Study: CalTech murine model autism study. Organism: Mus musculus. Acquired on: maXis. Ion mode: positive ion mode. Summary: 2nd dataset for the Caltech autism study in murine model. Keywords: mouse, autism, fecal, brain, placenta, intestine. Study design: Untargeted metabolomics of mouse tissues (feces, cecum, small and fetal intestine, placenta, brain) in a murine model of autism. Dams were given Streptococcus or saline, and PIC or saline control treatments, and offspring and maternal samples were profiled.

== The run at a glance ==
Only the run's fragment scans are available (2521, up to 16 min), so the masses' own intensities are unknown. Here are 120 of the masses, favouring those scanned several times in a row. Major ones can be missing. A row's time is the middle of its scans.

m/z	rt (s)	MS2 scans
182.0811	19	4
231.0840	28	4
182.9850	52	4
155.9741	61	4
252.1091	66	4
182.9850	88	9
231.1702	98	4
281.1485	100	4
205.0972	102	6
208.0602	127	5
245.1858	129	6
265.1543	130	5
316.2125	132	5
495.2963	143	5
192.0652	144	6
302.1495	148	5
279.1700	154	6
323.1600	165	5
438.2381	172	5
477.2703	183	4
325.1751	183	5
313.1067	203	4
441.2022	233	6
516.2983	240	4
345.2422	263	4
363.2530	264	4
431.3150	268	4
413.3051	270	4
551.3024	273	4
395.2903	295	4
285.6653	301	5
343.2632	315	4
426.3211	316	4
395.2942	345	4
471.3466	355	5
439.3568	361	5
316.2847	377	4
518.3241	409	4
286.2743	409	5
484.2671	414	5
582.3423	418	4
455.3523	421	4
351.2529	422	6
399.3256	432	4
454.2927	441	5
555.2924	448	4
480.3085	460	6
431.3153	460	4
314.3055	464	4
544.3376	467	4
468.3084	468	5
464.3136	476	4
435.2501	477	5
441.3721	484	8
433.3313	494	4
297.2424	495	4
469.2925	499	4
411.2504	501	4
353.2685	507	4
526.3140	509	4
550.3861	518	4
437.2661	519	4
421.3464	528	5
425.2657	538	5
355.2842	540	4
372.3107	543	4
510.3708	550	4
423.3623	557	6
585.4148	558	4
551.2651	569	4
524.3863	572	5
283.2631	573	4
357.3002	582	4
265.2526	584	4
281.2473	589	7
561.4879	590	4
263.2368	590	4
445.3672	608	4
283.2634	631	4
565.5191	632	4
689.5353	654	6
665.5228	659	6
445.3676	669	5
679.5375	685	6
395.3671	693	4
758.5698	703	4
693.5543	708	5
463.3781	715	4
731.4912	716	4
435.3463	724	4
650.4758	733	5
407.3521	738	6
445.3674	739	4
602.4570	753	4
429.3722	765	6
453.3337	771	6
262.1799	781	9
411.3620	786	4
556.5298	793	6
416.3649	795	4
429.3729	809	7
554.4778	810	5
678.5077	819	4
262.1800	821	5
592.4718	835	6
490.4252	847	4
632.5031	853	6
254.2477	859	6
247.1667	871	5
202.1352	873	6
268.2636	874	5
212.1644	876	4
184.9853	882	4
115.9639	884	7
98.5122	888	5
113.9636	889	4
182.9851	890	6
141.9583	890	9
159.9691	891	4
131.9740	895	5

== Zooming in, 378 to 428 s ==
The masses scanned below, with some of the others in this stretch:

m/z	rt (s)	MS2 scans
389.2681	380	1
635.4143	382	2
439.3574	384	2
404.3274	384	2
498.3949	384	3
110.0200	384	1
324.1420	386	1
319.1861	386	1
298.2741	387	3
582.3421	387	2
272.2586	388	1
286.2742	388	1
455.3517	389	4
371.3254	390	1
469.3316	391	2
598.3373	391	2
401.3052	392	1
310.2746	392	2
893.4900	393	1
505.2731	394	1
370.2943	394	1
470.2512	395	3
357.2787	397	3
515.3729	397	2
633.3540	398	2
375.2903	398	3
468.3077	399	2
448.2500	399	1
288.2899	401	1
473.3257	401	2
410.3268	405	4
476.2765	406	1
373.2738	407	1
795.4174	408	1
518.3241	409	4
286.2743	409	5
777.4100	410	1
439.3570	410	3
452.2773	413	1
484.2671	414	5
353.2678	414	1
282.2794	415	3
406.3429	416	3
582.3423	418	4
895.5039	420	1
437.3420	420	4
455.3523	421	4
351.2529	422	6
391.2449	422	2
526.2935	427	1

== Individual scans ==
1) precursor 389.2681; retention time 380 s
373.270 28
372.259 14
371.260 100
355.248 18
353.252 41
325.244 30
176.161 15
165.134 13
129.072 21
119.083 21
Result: Tentative composition C24H37O4+.

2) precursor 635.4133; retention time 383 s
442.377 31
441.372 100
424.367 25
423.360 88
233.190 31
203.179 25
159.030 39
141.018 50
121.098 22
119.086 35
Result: Tentative composition C36H59O9+.

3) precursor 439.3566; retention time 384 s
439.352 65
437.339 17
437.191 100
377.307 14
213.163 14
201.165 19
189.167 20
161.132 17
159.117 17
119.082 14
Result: Low-mass fragments fit 161.132 C12H17+, 159.117 C12H15+. No formula scored well. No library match.

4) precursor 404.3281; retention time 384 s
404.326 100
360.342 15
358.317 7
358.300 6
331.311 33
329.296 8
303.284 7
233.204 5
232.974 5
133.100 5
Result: Tentative composition C24H42N3O2+. This scan alone may not settle the call.

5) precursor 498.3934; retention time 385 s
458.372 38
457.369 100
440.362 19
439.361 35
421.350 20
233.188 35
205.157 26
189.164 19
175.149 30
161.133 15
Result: Tentative composition C32H52NO3+. This ion alone may not settle the call.

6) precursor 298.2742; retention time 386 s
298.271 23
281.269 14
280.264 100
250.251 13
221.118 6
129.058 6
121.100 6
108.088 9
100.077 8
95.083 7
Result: Ion formula C18H36NO2+; adduct and structure open.

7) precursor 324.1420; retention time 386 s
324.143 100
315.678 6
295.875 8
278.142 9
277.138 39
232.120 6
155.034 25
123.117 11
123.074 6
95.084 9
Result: Tentative composition C14H23NNaO6+. The call may need more than this one scan.

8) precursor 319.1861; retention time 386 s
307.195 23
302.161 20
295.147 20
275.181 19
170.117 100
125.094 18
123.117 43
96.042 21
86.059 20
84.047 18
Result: Tentative composition C14H27N2O6+.

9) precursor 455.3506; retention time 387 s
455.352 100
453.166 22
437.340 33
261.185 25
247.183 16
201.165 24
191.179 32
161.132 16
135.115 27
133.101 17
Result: Ion C30H47O3+, likely [M+H]+ of C30H46O3; structure open.

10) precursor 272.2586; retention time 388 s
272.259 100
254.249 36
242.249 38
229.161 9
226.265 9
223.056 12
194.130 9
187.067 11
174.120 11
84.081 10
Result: Tentative composition C16H34NO2+.

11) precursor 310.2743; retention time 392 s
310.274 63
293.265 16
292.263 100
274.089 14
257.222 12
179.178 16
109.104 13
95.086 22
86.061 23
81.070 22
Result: Ion formula C19H36NO2+; adduct and structure open. This scan alone may not settle the call.
Peaks:
- 81.070 C6H9+
- 95.086 C7H11+
- 179.178 C13H23+
- 292.263 C19H34NO+
- 310.274 precursor

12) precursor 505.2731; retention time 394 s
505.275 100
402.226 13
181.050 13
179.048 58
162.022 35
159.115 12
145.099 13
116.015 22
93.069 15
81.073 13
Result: Low-mass fragments fit 93.069 C7H9+. No formula scored well. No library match.

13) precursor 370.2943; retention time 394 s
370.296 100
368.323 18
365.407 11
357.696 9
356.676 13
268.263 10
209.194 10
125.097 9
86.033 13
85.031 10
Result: Ion formula C21H40NO4+; adduct and structure open. This scan alone may not settle the call.

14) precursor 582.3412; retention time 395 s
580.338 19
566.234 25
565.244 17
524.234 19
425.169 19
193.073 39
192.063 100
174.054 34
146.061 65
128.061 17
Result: Ion formula C34H48NO7+; adduct and structure open. This scan alone may not settle the call. Much of the strong signal is not assigned to this ion.

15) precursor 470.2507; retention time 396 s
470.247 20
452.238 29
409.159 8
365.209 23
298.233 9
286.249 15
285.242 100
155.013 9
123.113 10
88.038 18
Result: Tentatively the lipid LPS 14:0 (C20H40NO9P, [M+H]+).
Peaks:
- 88.038 C3H6NO2+
- 285.242 C17H33O3+
- 365.209 C17H34O6P+
- 470.247 precursor

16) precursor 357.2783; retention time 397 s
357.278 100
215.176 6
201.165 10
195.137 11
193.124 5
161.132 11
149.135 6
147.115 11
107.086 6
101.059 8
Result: Ion formula C24H37O2+; adduct and structure open.

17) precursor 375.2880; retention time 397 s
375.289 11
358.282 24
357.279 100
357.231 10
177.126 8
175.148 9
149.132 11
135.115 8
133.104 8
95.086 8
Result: Tentative composition C24H39O3+.
Peaks:
- 95.086 C7H11+
- 149.132 C11H17+
- 175.148 C13H19+
- 177.126 C12H17O+
- 357.279 C24H37O2+
- 375.289 precursor

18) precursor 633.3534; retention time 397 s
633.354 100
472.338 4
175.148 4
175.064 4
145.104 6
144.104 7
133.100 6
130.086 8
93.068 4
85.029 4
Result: Low-mass fragments fit 133.100 C10H13+, 130.086 C6H12NO2+. No formula scored well. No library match.

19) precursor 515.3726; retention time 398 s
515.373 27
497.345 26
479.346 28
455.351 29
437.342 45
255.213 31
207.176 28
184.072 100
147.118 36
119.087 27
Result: Mass differences fit C2H4O2 to 455.351. No formula scored well. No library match.

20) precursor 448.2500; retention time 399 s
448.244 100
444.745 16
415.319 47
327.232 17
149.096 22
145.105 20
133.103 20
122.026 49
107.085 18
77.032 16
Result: Low-mass fragments fit 149.096 C10H13O+, 107.085 C8H11+. No formula scored well. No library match.

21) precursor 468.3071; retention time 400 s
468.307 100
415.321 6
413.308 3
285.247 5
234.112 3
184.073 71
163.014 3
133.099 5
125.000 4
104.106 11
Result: Fragments are those of a lysophosphatidylcholine. Mass fits LPC 14:0, C22H46NO7P, as [M+H]+.
Peaks:
- 104.106 C5H14NO+
- 125.000 C2H6O4P+
- 184.073 C5H15NO4P+
- 234.112 C13H16NO3+
- 468.307 precursor

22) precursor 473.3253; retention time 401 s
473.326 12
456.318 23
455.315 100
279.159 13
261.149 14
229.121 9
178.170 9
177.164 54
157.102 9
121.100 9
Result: Ion C29H45O5+, likely [M+H]+ of C29H44O5; structure open.
Peaks:
- 157.102 C12H13+
- 177.164 C13H21+
- 279.159 C16H23O4+
- 455.315 C29H43O4+
- 473.326 precursor

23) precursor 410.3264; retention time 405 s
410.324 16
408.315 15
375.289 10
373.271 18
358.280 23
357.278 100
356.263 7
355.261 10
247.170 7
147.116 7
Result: [M+NH4]+ of C24H40O4; probably Deoxycholic acid, CC(CCC(=O)O)C1CCC2C3CCC4CC(O)CCC4(C)C3CC(O)C12C or a near isomer. Class: Steroids and steroid derivatives. This scan alone may not settle the call.
Possible structures for C24H40O4 [M+NH4]+ (probability):
- 25% Deoxycholic acid, CC(CCC(=O)O)C1CCC2C3CCC4CC(O)CCC4(C)C3CC(O)C12C
- 9% Hyodeoxycholic acid, CC(CCC(=O)O)C1CCC2C3CC(O)C4CC(O)CCC4(C)C3CCC12C
- 9% CC1CCC2(C)C(C1)CC(O)C1C3CCC(C(C)CCC(=O)O)C3C(O)CC12
- 8% CC(CCC(=O)O)C1CCC2C3CCC4CC(O)CCC4(C)C3C(O)CC12C
- 8% ChenoDeoxyCholic acid, CC(CCC(=O)O)C1CCC2C3C(O)CC4CC(O)CCC4(C)C3CCC12C
- 41% other
Peaks:
- 147.116 C11H15+
- 357.278 C24H37O2+
- 375.289 C24H39O3+
- 410.324 precursor

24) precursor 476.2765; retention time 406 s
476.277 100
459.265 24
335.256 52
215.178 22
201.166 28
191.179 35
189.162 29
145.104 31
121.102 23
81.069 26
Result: LPE 18:3, C23H42NO7P, [M+H]+; lysophosphatidylethanolamine by its class-specific fragments. Double-bond position and branching are not determined.
Peaks:
- 191.179 C14H23+
- 476.277 precursor

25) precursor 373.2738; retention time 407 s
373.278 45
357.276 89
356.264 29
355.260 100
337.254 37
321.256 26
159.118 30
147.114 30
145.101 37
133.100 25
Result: Ion formula C24H37O3+; adduct and structure open.

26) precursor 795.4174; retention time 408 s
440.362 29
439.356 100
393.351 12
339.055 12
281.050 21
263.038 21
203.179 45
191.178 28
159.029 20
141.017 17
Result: [M+H]+ of C41H62O15; a weak lead is Betavulgaroside IV, CC1(C)CCC2(C(=O)O)CCC3(C)C(=CCC4C5(C)CCC(OC6OC(C(=O)O)C(O)C(OC(OCC(=O)O)C(O)C(=O)O)C6O)C(C)(C)C5CCC43C)C2C1 or something close to it.
Peaks:
- 141.017 C6H5O4+
- 159.029 C6H7O5+
- 191.178 C14H23+
- 203.179 C15H23+
- 263.038 C9H11O9+
- 281.050 C9H13O10+
- 339.055 C11H15O12+
- 393.351 C29H45+
- 439.356 C30H47O2+

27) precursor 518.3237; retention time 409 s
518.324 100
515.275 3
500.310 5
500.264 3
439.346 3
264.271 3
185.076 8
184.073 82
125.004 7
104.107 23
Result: Fragments are those of a lysophosphatidylcholine. Mass fits LPC 18:3, C26H48NO7P, as [M+H]+. Double-bond position and branching are not determined.
Peaks:
- 104.107 C5H14NO+
- 184.073 C5H15NO4P+
- 518.324 precursor

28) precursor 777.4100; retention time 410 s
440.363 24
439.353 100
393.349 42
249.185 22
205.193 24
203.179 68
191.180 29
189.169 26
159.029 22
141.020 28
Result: Low-mass fragments fit 159.029 C6H7O5+. No formula scored well. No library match.

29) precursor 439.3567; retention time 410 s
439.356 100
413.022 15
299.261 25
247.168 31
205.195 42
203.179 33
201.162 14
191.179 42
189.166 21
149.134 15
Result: Ion formula C30H47O2+; adduct and structure open. Class: Prenol lipids.
Peaks:
- 191.179 C14H23+
- 203.179 C15H23+
- 205.195 C15H25+
- 247.168 C16H23O2+
- 439.356 precursor

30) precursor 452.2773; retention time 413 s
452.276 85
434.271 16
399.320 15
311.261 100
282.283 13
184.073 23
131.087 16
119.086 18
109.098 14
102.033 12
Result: Tentative composition C21H43NO7P+.

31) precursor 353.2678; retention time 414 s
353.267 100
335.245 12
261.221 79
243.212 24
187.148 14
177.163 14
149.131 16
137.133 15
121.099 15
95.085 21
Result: Tentatively the lipid MG 18:3 (C21H36O4, [M+H]+).

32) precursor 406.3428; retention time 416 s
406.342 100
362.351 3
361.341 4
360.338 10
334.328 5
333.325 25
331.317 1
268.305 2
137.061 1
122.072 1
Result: Tentative composition C24H44N3O2+. This scan alone may not settle the call.
Peaks:
- 333.325 C22H41N2+
- 360.338 C23H42N3+
- 406.342 precursor

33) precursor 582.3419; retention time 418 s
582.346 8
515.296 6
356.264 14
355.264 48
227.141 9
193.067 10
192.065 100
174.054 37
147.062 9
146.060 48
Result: Ion C34H48NO7+, likely [M+H]+ of C34H47NO7; structure open. This scan alone may not settle the call.
Possible structures for C34H47NO7 [M+H]+ (probability):
- 15% CC(CCC(=O)O)C1CCC2C3C(O)CC4CC(OC(=O)CC5C(=O)Nc6ccccc65)CCC4(C)C3CC(O)C12C (in silico)
- 85% other
Peaks:
- 146.060 C9H8NO+
- 174.054 C10H8NO2+
- 192.065 C10H10NO3+
- 355.264 C24H35O2+
- 582.346 precursor

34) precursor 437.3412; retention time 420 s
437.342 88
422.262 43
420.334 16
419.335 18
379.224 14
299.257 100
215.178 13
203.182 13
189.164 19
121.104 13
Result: Tentative composition C30H45O2+. Much of the strong signal is not assigned to this ion.

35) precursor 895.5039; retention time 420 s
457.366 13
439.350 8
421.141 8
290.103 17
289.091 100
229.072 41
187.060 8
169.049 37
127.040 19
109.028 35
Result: Ion C47H75O16+, likely [M+H]+ of C47H74O16; structure open.
Peaks:
- 109.028 C6H5O2+
- 127.040 C6H7O3+
- 169.049 C8H9O4+
- 187.060 C8H11O5+
- 289.091 C12H17O8+
- 421.141 C28H21O4+
- 457.366 C30H49O3+

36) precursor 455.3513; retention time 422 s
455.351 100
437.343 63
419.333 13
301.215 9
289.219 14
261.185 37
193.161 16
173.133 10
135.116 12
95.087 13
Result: Ion C30H47O3+, likely [M+H]+ of C30H46O3; structure open.

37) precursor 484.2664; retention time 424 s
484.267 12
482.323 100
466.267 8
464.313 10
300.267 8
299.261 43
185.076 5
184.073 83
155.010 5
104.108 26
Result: Tentative composition C21H43NO9P+. This scan alone may not settle the call.

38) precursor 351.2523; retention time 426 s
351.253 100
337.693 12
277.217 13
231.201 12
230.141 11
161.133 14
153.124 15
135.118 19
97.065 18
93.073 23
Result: Tentative composition C21H35O4+.

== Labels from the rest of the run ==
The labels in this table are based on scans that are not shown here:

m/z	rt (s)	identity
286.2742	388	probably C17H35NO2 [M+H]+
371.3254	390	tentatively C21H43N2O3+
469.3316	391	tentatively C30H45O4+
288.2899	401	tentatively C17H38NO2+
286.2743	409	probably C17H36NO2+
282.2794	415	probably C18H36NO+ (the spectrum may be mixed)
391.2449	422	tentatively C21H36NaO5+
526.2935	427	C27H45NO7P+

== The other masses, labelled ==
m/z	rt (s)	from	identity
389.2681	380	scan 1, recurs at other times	tentatively C24H37O4+ (perhaps background, or a peak's tail)
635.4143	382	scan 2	tentatively C36H59O9+
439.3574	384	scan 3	unknown
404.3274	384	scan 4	tentatively C24H42N3O2+
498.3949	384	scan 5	tentatively C32H52NO3+
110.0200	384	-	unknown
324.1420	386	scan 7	tentatively C14H23NNaO6+
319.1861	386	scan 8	tentatively C14H27N2O6+
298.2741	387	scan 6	probably C18H36NO2+
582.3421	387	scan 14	probably C34H48NO7+ (the spectrum may be mixed)
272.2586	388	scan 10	tentatively C16H34NO2+
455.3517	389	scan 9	probably C30H46O3 [M+H]+
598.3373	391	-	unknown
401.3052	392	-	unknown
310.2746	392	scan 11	probably C19H36NO2+
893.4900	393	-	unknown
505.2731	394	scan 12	unknown
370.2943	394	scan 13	probably C21H40NO4+
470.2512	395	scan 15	tentatively LPS 14:0, C20H40NO9P [M+H]+
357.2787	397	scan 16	probably C24H37O2+
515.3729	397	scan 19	unknown
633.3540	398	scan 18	unknown
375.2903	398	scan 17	tentatively C24H39O3+
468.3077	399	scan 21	LPC 14:0, C22H46NO7P [M+H]+
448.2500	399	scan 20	unknown
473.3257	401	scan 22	probably C29H44O5 [M+H]+
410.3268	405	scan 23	likely Deoxycholic acid or an isomer, C24H40O4 [M+NH4]+
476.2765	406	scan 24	LPE 18:3, C23H42NO7P [M+H]+
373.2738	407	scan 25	probably C24H37O3+
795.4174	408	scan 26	tentatively Betavulgaroside IV or an isomer, C41H62O15 [M+H]+
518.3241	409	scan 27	LPC 18:3, C26H48NO7P [M+H]+
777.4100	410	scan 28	unknown
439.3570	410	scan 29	C30H47O2+
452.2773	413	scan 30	tentatively C21H43NO7P+
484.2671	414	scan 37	tentatively C21H43NO9P+
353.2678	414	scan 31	tentatively MG 18:3, C21H36O4 [M+H]+
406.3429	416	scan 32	tentatively C24H44N3O2+
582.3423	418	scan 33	probably C34H47NO7 [M+H]+
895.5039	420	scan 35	probably C47H74O16 [M+H]+
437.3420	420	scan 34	tentatively C30H45O2+ (the spectrum may be mixed)
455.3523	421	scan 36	probably C30H46O3 [M+H]+
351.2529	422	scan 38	tentatively C21H35O4+